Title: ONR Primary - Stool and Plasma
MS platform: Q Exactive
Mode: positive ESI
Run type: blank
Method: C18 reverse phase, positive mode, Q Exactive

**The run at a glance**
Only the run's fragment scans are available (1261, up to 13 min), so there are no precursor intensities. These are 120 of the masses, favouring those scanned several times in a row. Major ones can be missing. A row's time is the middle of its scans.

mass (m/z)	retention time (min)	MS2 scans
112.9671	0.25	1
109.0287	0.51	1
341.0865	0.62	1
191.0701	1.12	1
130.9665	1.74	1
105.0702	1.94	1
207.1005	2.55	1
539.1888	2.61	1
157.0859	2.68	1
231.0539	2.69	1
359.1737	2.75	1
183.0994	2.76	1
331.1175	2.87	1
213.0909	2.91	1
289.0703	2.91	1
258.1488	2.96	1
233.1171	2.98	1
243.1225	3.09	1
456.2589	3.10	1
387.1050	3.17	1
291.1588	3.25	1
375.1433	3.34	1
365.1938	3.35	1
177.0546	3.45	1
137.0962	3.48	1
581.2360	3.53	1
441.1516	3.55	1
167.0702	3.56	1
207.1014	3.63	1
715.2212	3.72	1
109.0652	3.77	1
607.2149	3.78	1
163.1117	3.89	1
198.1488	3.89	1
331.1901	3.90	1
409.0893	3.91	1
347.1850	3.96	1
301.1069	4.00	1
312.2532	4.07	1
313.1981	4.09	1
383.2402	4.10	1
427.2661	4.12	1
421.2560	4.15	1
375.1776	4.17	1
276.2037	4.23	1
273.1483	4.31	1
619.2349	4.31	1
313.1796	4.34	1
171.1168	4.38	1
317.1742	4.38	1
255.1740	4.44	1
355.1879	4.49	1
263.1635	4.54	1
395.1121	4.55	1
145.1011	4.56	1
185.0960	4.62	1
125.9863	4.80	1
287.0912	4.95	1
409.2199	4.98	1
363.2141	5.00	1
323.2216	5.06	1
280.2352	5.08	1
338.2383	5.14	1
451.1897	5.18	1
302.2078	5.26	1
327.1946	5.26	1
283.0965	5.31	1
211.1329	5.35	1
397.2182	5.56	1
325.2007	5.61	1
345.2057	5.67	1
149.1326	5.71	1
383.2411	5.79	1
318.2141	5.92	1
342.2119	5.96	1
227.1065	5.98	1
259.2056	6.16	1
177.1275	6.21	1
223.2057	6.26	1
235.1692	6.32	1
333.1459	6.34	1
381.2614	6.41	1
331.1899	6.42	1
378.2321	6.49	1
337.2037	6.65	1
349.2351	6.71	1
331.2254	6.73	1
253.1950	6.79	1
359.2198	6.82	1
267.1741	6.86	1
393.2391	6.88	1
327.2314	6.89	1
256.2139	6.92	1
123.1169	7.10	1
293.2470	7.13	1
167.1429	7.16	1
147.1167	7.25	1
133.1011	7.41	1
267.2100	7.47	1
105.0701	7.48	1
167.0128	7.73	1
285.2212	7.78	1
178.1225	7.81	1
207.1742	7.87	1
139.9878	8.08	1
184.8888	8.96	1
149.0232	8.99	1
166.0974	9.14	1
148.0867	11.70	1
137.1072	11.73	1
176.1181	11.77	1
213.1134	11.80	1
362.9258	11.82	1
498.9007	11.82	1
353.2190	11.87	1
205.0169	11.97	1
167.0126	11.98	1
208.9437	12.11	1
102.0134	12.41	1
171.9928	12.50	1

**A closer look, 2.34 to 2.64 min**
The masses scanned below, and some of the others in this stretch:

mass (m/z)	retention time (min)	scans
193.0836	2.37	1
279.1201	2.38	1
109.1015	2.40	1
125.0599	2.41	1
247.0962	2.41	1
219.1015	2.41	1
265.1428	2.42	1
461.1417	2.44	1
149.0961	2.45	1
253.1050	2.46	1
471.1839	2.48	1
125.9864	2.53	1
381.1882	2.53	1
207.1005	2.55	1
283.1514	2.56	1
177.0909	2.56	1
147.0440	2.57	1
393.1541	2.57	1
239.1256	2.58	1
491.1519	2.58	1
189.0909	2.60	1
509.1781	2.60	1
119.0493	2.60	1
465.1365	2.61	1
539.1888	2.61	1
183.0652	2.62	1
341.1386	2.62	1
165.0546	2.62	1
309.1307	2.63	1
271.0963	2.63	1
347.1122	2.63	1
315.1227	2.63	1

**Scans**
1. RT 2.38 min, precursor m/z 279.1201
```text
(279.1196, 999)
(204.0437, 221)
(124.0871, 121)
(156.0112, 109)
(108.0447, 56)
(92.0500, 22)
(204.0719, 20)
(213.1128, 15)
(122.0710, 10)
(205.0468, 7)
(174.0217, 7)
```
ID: Ion formula C13H20NaO5+; adduct and structure open. Another ion of the same compound would help confirm this.

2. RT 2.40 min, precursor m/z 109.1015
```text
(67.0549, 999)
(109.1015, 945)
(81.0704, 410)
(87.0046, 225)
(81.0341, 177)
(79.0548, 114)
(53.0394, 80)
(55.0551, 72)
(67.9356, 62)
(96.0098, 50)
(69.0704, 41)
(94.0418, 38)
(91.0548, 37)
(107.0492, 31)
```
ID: Ion formula C8H13+; adduct and structure open. Estimated probability 1.00.
Peak assignments: 109.1015 C8H13+ precursor; 81.0704 C6H9+ (loss of C2H4); 79.0548 C6H7+ (loss of C2H6); 69.0704 C5H9+ (loss of C3H4); 67.0549 C5H7+ (loss of C3H6); 55.0551 C4H7+ (loss of C4H6); 53.0394 C4H5+ (loss of C4H8)

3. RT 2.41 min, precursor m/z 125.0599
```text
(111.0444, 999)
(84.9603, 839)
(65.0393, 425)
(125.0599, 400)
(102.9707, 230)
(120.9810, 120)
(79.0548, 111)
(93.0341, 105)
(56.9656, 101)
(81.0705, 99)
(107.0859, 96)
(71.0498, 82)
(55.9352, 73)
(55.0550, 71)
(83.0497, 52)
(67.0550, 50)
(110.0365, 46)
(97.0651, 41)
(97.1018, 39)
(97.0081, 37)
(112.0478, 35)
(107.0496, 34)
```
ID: [M+H]+ of C7H8O2, probably Guaiacol, COc1ccccc1O. Estimated probability 0.80.
Possible structures for C7H8O2 [M+H]+ (probability): Guaiacol, COc1ccccc1O (80%); methyl cyclopenta-1,4-diene-1-carboxylate, COC(=O)C1=CCC=C1 (6%); other (14%)
Peak assignments: 125.0599 C7H9O2+ precursor; 111.0444 C6H7O2+ (loss of CH2); 97.0651 C6H9O+ (loss of CO); 93.0341 C6H5O+ (loss of CH4O); 83.0497 C5H7O+ (loss of C2H2O); 81.0705 C6H9+ (loss of CO2); 79.0548 C6H7+ (loss of CH2O2); 71.0498 C4H7O+ (loss of C3H2O); 67.0550 C5H7+ (loss of C2H2O2); 65.0393 C5H5+ (loss of C2H4O2); 55.0550 C4H7+ (loss of C3H2O2)

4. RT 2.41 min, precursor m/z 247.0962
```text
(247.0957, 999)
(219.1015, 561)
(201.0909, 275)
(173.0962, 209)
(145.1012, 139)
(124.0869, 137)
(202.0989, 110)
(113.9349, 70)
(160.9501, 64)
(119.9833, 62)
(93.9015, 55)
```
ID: Ion formula C14H15O4+; adduct and structure open. Estimated probability 0.98.
Peak assignments: 247.0957 C14H15O4+ precursor; 219.1015 C13H15O3+ (loss of CO); 202.0989 C13H14O2+•; 201.0909 C13H13O2+ (loss of CH2O2); 173.0962 C12H13O+ (loss of C2H2O3); 145.1012 C11H13+

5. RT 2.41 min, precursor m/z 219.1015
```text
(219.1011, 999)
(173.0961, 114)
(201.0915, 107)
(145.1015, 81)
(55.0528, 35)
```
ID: Likely formula C13H14O3 ([M+H]+, ion C13H15O3+). Estimated probability 0.81.
Peak assignments: 219.1011 C13H15O3+ precursor; 201.0915 C13H13O2+ (loss of H2O); 173.0961 C12H13O+ (loss of CH2O2); 145.1015 C11H13+ (loss of C2H2O3)

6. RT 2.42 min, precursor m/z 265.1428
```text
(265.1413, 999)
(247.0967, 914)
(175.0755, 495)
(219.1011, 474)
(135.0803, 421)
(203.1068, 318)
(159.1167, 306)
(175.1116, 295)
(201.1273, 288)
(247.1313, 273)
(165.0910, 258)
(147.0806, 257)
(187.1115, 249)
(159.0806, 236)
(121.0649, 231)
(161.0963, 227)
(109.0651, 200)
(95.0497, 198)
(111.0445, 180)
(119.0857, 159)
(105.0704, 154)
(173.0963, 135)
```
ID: Losses from the precursor: C2H6O to 219.1011, CH2O2 + H2O to 201.1273, C6H10O4 to 119.0857. By mass alone: 159.1167 C12H15+, 135.0803 C9H11O+, 121.0649 C8H9O+, 119.0857 C9H11+, 111.0445 C6H7O2+, 109.0651 C7H9O+, 105.0704 C8H9+, 95.0497 C6H7O+.

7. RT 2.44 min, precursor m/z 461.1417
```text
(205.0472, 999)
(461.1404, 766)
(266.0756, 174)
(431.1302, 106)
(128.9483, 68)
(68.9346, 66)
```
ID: Likely formula C21H26O10 ([M+Na]+, ion C21H26NaO10+). Estimated probability 0.77.
Peak assignments: 461.1404 C21H26NaO10+ precursor; 205.0472 C9H10NaO4+

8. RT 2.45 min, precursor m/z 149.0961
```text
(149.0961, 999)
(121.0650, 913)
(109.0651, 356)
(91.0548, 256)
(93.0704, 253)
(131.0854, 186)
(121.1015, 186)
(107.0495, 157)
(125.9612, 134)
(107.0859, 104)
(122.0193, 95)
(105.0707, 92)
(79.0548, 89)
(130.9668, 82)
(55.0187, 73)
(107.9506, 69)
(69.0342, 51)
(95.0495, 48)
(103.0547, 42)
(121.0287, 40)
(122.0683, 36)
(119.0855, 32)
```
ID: Ion formula C10H13O+; adduct and structure open. Estimated probability 1.00.
Peak assignments: 149.0961 C10H13O+ precursor; 131.0854 C10H11+ (loss of H2O); 121.1015 C9H13+ (loss of CO); 121.0650 C8H9O+ (loss of C2H4); 109.0651 C7H9O+ (loss of C3H4); 107.0859 C8H11+ (loss of C2H2O); 107.0495 C7H7O+ (loss of C3H6); 105.0707 C8H9+ (loss of C2H4O); 103.0547 C8H7+ (loss of C2H6O); 95.0495 C6H7O+ (loss of C4H6); 93.0704 C7H9+ (loss of C3H4O); 91.0548 C7H7+ (loss of C3H6O); 79.0548 C6H7+ (loss of C4H6O); 69.0342 C4H5O+ (loss of C6H8); 55.0187 C3H3O+ (loss of C7H10)

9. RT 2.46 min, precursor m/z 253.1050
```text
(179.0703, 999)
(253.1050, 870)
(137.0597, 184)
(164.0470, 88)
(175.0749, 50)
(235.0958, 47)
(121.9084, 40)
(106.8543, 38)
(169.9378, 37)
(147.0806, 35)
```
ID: Tentative composition C11H18NaO5+. Another ion of the same compound would help confirm this. Estimated probability 0.84.
Peak assignments: 253.1050 C11H18NaO5+ precursor; 179.0703 C10H11O3+; 175.0749 C11H11O2+; 137.0597 C8H9O2+

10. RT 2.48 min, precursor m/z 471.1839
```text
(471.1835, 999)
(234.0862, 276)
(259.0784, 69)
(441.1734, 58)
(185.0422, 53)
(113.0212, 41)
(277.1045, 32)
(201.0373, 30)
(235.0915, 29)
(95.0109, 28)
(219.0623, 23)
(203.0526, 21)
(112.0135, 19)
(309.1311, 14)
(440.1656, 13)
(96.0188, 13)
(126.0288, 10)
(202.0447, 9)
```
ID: Likely formula C20H32O11 ([M+Na]+, ion C20H32NaO11+). Estimated probability 1.00. Class: Benzene and substituted derivatives.
Possible structures for C20H32O11 [M+Na]+ (probability): COc1cc(CCCO)cc(OC)c1OC(CO)COC1OC(CO)C(O)C(O)C1O (in silico) (19%); COc1cc(OC(CO)COC2OC(CO)C(O)C(O)C2O)c(OC)cc1CCCO (13%); other (68%)
Peak assignments: 471.1835 C20H32NaO11+ precursor; 441.1734 C19H30NaO10+ (loss of CH2O); 309.1311 C14H22NaO6+; 277.1045 C13H18NaO5+; 234.0862 C11H15NaO4+•; 219.0623 C10H12NaO4+; 203.0526 C6H12NaO6+; 201.0373 C6H10NaO6+; 185.0422 C6H10NaO5+; 113.0212 C3H6NaO3+; 95.0109 C3H4NaO2+

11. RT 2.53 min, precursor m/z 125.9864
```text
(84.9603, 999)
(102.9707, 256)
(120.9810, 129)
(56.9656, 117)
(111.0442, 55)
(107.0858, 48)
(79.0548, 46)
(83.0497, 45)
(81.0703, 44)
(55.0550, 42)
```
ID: Probably not a sample metabolite as such: calcium adduct ion, CaC3H4NO2+. Estimated probability 0.65.

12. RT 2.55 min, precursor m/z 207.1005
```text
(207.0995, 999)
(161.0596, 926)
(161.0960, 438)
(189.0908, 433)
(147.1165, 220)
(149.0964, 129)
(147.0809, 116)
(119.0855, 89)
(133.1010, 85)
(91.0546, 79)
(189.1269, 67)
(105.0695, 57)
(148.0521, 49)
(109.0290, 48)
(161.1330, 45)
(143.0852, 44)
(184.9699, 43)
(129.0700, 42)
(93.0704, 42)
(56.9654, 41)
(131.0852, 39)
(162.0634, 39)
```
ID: Losses from the precursor: H2O to 189.0908, CH2O2 to 161.0960, C2H6O to 161.0596, C2H4O2 to 147.0809. By mass alone: 149.0964 C10H13O+, 133.1010 C10H13+, 119.0855 C9H11+, 109.0290 C6H5O2+, 91.0546 C7H7+.

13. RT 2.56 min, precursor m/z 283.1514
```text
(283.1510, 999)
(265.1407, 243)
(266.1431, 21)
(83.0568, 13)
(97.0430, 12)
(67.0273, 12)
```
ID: Tentative composition C13H24NaO5+.

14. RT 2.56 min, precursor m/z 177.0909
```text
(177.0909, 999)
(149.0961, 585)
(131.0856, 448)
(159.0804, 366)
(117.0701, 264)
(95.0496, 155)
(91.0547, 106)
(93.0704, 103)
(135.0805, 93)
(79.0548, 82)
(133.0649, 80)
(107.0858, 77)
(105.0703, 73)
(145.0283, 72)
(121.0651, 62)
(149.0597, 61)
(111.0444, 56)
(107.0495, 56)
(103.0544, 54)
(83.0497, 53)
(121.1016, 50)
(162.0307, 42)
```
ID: Likely formula C11H12O2 ([M+H]+, ion C11H13O2+). Estimated probability 0.84.
Possible structures for C11H12O2 [M+H]+ (probability): tetracyclo[6.3.0.02,6.05,9]undecane-3,11-dione, O=C1CC2C3CC(=O)C4C3CC2C14 (6%); 2,3a,5,6,7,7a-hexahydro-1H-cyclopenta[a]pentalene-3,4-dione, O=C1CCC2=C1C1C(=O)CCC1C2 (4%); other (90%)
Peak assignments: 177.0909 C11H13O2+ precursor; 159.0804 C11H11O+ (loss of H2O); 149.0961 C10H13O+ (loss of CO); 149.0597 C9H9O2+ (loss of C2H4); 135.0805 C9H11O+ (loss of C2H2O); 133.0649 C9H9O+ (loss of C2H4O); 131.0856 C10H11+ (loss of CH2O2); 121.1016 C9H13+ (loss of C2O2); 121.0651 C8H9O+ (loss of C3H4O); 117.0701 C9H9+ (loss of C2H4O2); 111.0444 C6H7O2+ (loss of C5H6); 107.0858 C8H11+ (loss of C3H2O2); 107.0495 C7H7O+ (loss of C4H6O); 105.0703 C8H9+ (loss of C3H4O2); 103.0544 C8H7+ (loss of C3H6O2); 95.0496 C6H7O+ (loss of C5H6O); 93.0704 C7H9+ (loss of C4H4O2); 91.0547 C7H7+ (loss of C4H6O2); 83.0497 C5H7O+ (loss of C6H6O); 79.0548 C6H7+ (loss of C5H6O2)

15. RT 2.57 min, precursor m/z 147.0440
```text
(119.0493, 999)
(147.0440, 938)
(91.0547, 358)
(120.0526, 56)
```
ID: Ion formula C9H7O2+; adduct and structure open. Estimated probability 1.00.
Peak assignments: 147.0440 C9H7O2+ precursor; 119.0493 C8H7O+ (loss of CO); 91.0547 C7H7+ (loss of C2O2)

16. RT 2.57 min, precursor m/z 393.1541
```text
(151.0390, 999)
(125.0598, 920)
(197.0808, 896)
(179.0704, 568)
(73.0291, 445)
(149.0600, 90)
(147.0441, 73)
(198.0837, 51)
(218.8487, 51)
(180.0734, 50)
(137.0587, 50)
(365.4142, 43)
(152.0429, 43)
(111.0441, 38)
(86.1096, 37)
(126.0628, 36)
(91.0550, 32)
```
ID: Ion formula C20H25O8+; adduct and structure open. Estimated probability 1.00. Class: Organooxygen compounds.
Peak assignments: 197.0808 C10H13O4+; 179.0704 C10H11O3+; 151.0390 C8H7O3+; 149.0600 C9H9O2+; 147.0441 C9H7O2+; 125.0598 C7H9O2+; 73.0291 C3H5O2+

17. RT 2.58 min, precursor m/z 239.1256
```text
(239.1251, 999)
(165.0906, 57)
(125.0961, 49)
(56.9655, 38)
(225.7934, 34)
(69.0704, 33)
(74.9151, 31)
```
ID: Tentative composition C11H20NaO4+. Estimated probability 0.65.
Possible structures for C11H20O4 [M+Na]+ (probability): 5-propanoyloxypentyl propanoate, CCC(=O)OCCCCCOC(=O)CC (17%); other (83%)
Peak assignments: 239.1251 C11H20NaO4+ precursor; 165.0906 C10H13O2+; 125.0961 C8H13O+; 69.0704 C5H9+

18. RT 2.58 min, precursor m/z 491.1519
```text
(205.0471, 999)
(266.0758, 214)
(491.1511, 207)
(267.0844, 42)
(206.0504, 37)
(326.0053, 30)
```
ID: Likely formula C22H28O11 ([M+Na]+, ion C22H28NaO11+). Estimated probability 0.96.
Possible structures for C22H28O11 [M+Na]+ (probability): COc1cc(C(=O)C(CO)Oc2c(OC)cc(C(O)C(O)CO)cc2OC)cc(OC)c1O (in silico) (19%); other (81%)
Peak assignments: 491.1511 C22H28NaO11+ precursor; 267.0844 C11H16NaO6+; 266.0758 C11H15NaO6+•; 205.0471 C9H10NaO4+

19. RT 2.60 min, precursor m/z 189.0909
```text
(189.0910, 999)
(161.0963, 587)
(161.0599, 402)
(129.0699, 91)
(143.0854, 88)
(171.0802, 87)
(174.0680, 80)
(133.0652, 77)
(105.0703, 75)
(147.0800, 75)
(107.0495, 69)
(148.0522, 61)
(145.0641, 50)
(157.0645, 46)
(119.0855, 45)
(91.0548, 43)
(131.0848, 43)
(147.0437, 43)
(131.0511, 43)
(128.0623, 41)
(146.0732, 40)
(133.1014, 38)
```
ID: Ion formula C12H13O2+; adduct and structure open. This scan alone may not settle the call. Estimated probability 0.98.
Peak assignments: 189.0910 C12H13O2+ precursor; 174.0680 C11H10O2+•; 171.0802 C12H11O+ (loss of H2O); 161.0963 C11H13O+ (loss of CO); 161.0599 C10H9O2+ (loss of C2H4); 157.0645 C11H9O+ (loss of CH4O); 148.0522 C9H8O2+•; 147.0800 C10H11O+ (loss of C2H2O); 147.0437 C9H7O2+ (loss of C3H6); 143.0854 C11H11+ (loss of CH2O2); 133.1014 C10H13+ (loss of C2O2); 133.0652 C9H9O+ (loss of C3H4O); 129.0699 C10H9+ (loss of C2H4O2); 119.0855 C9H11+ (loss of C3H2O2); 107.0495 C7H7O+ (loss of C5H6O); 105.0703 C8H9+ (loss of C4H4O2); 91.0548 C7H7+ (loss of C5H6O2)

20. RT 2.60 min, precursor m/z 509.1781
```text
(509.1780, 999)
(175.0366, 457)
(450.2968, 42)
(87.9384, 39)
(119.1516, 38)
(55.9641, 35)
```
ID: Ranked ion formulas (unconfirmed): C26H30NaO9+, score 0.16.

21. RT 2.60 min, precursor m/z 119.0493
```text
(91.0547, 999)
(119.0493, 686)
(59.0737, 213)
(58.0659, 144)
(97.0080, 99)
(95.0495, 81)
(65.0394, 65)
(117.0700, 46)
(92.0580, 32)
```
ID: Ion formula C8H7O+; adduct and structure open. Possibly formed in the source. Estimated probability 1.00.
Peak assignments: 119.0493 C8H7O+ precursor; 91.0547 C7H7+ (loss of CO); 65.0394 C5H5+ (loss of C3H2O)

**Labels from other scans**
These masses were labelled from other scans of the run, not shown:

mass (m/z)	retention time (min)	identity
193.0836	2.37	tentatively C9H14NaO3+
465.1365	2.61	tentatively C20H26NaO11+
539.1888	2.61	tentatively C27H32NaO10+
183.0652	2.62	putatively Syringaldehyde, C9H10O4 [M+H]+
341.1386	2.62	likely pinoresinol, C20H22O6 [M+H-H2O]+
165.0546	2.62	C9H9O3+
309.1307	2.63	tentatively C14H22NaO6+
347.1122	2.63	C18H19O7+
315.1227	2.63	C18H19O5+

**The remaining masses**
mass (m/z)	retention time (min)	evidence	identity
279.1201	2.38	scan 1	probably C13H20NaO5+
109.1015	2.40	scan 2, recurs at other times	C8H13+ (perhaps background, or a peak's tail)
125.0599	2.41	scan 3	likely Guaiacol, C7H8O2 [M+H]+
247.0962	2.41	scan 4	C14H15O4+
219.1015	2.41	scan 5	probably C13H14O3 [M+H]+
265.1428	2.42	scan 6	unassigned
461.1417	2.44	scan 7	probably C21H26O10 [M+Na]+
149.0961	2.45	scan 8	C10H13O+
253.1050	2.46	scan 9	tentatively C11H18NaO5+
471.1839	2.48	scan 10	probably C20H32O11 [M+Na]+
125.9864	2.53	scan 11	probably a calcium adduct ion
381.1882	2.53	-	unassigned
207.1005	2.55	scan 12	unassigned
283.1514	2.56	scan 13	tentatively C13H24NaO5+
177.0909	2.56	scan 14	probably C11H12O2 [M+H]+
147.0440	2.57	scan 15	C9H7O2+
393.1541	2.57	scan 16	C20H25O8+
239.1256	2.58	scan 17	tentatively C11H20NaO4+
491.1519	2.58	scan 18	probably C22H28O11 [M+Na]+
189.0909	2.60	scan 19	probably C12H13O2+
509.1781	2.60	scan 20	unassigned
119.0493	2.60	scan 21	C8H7O+
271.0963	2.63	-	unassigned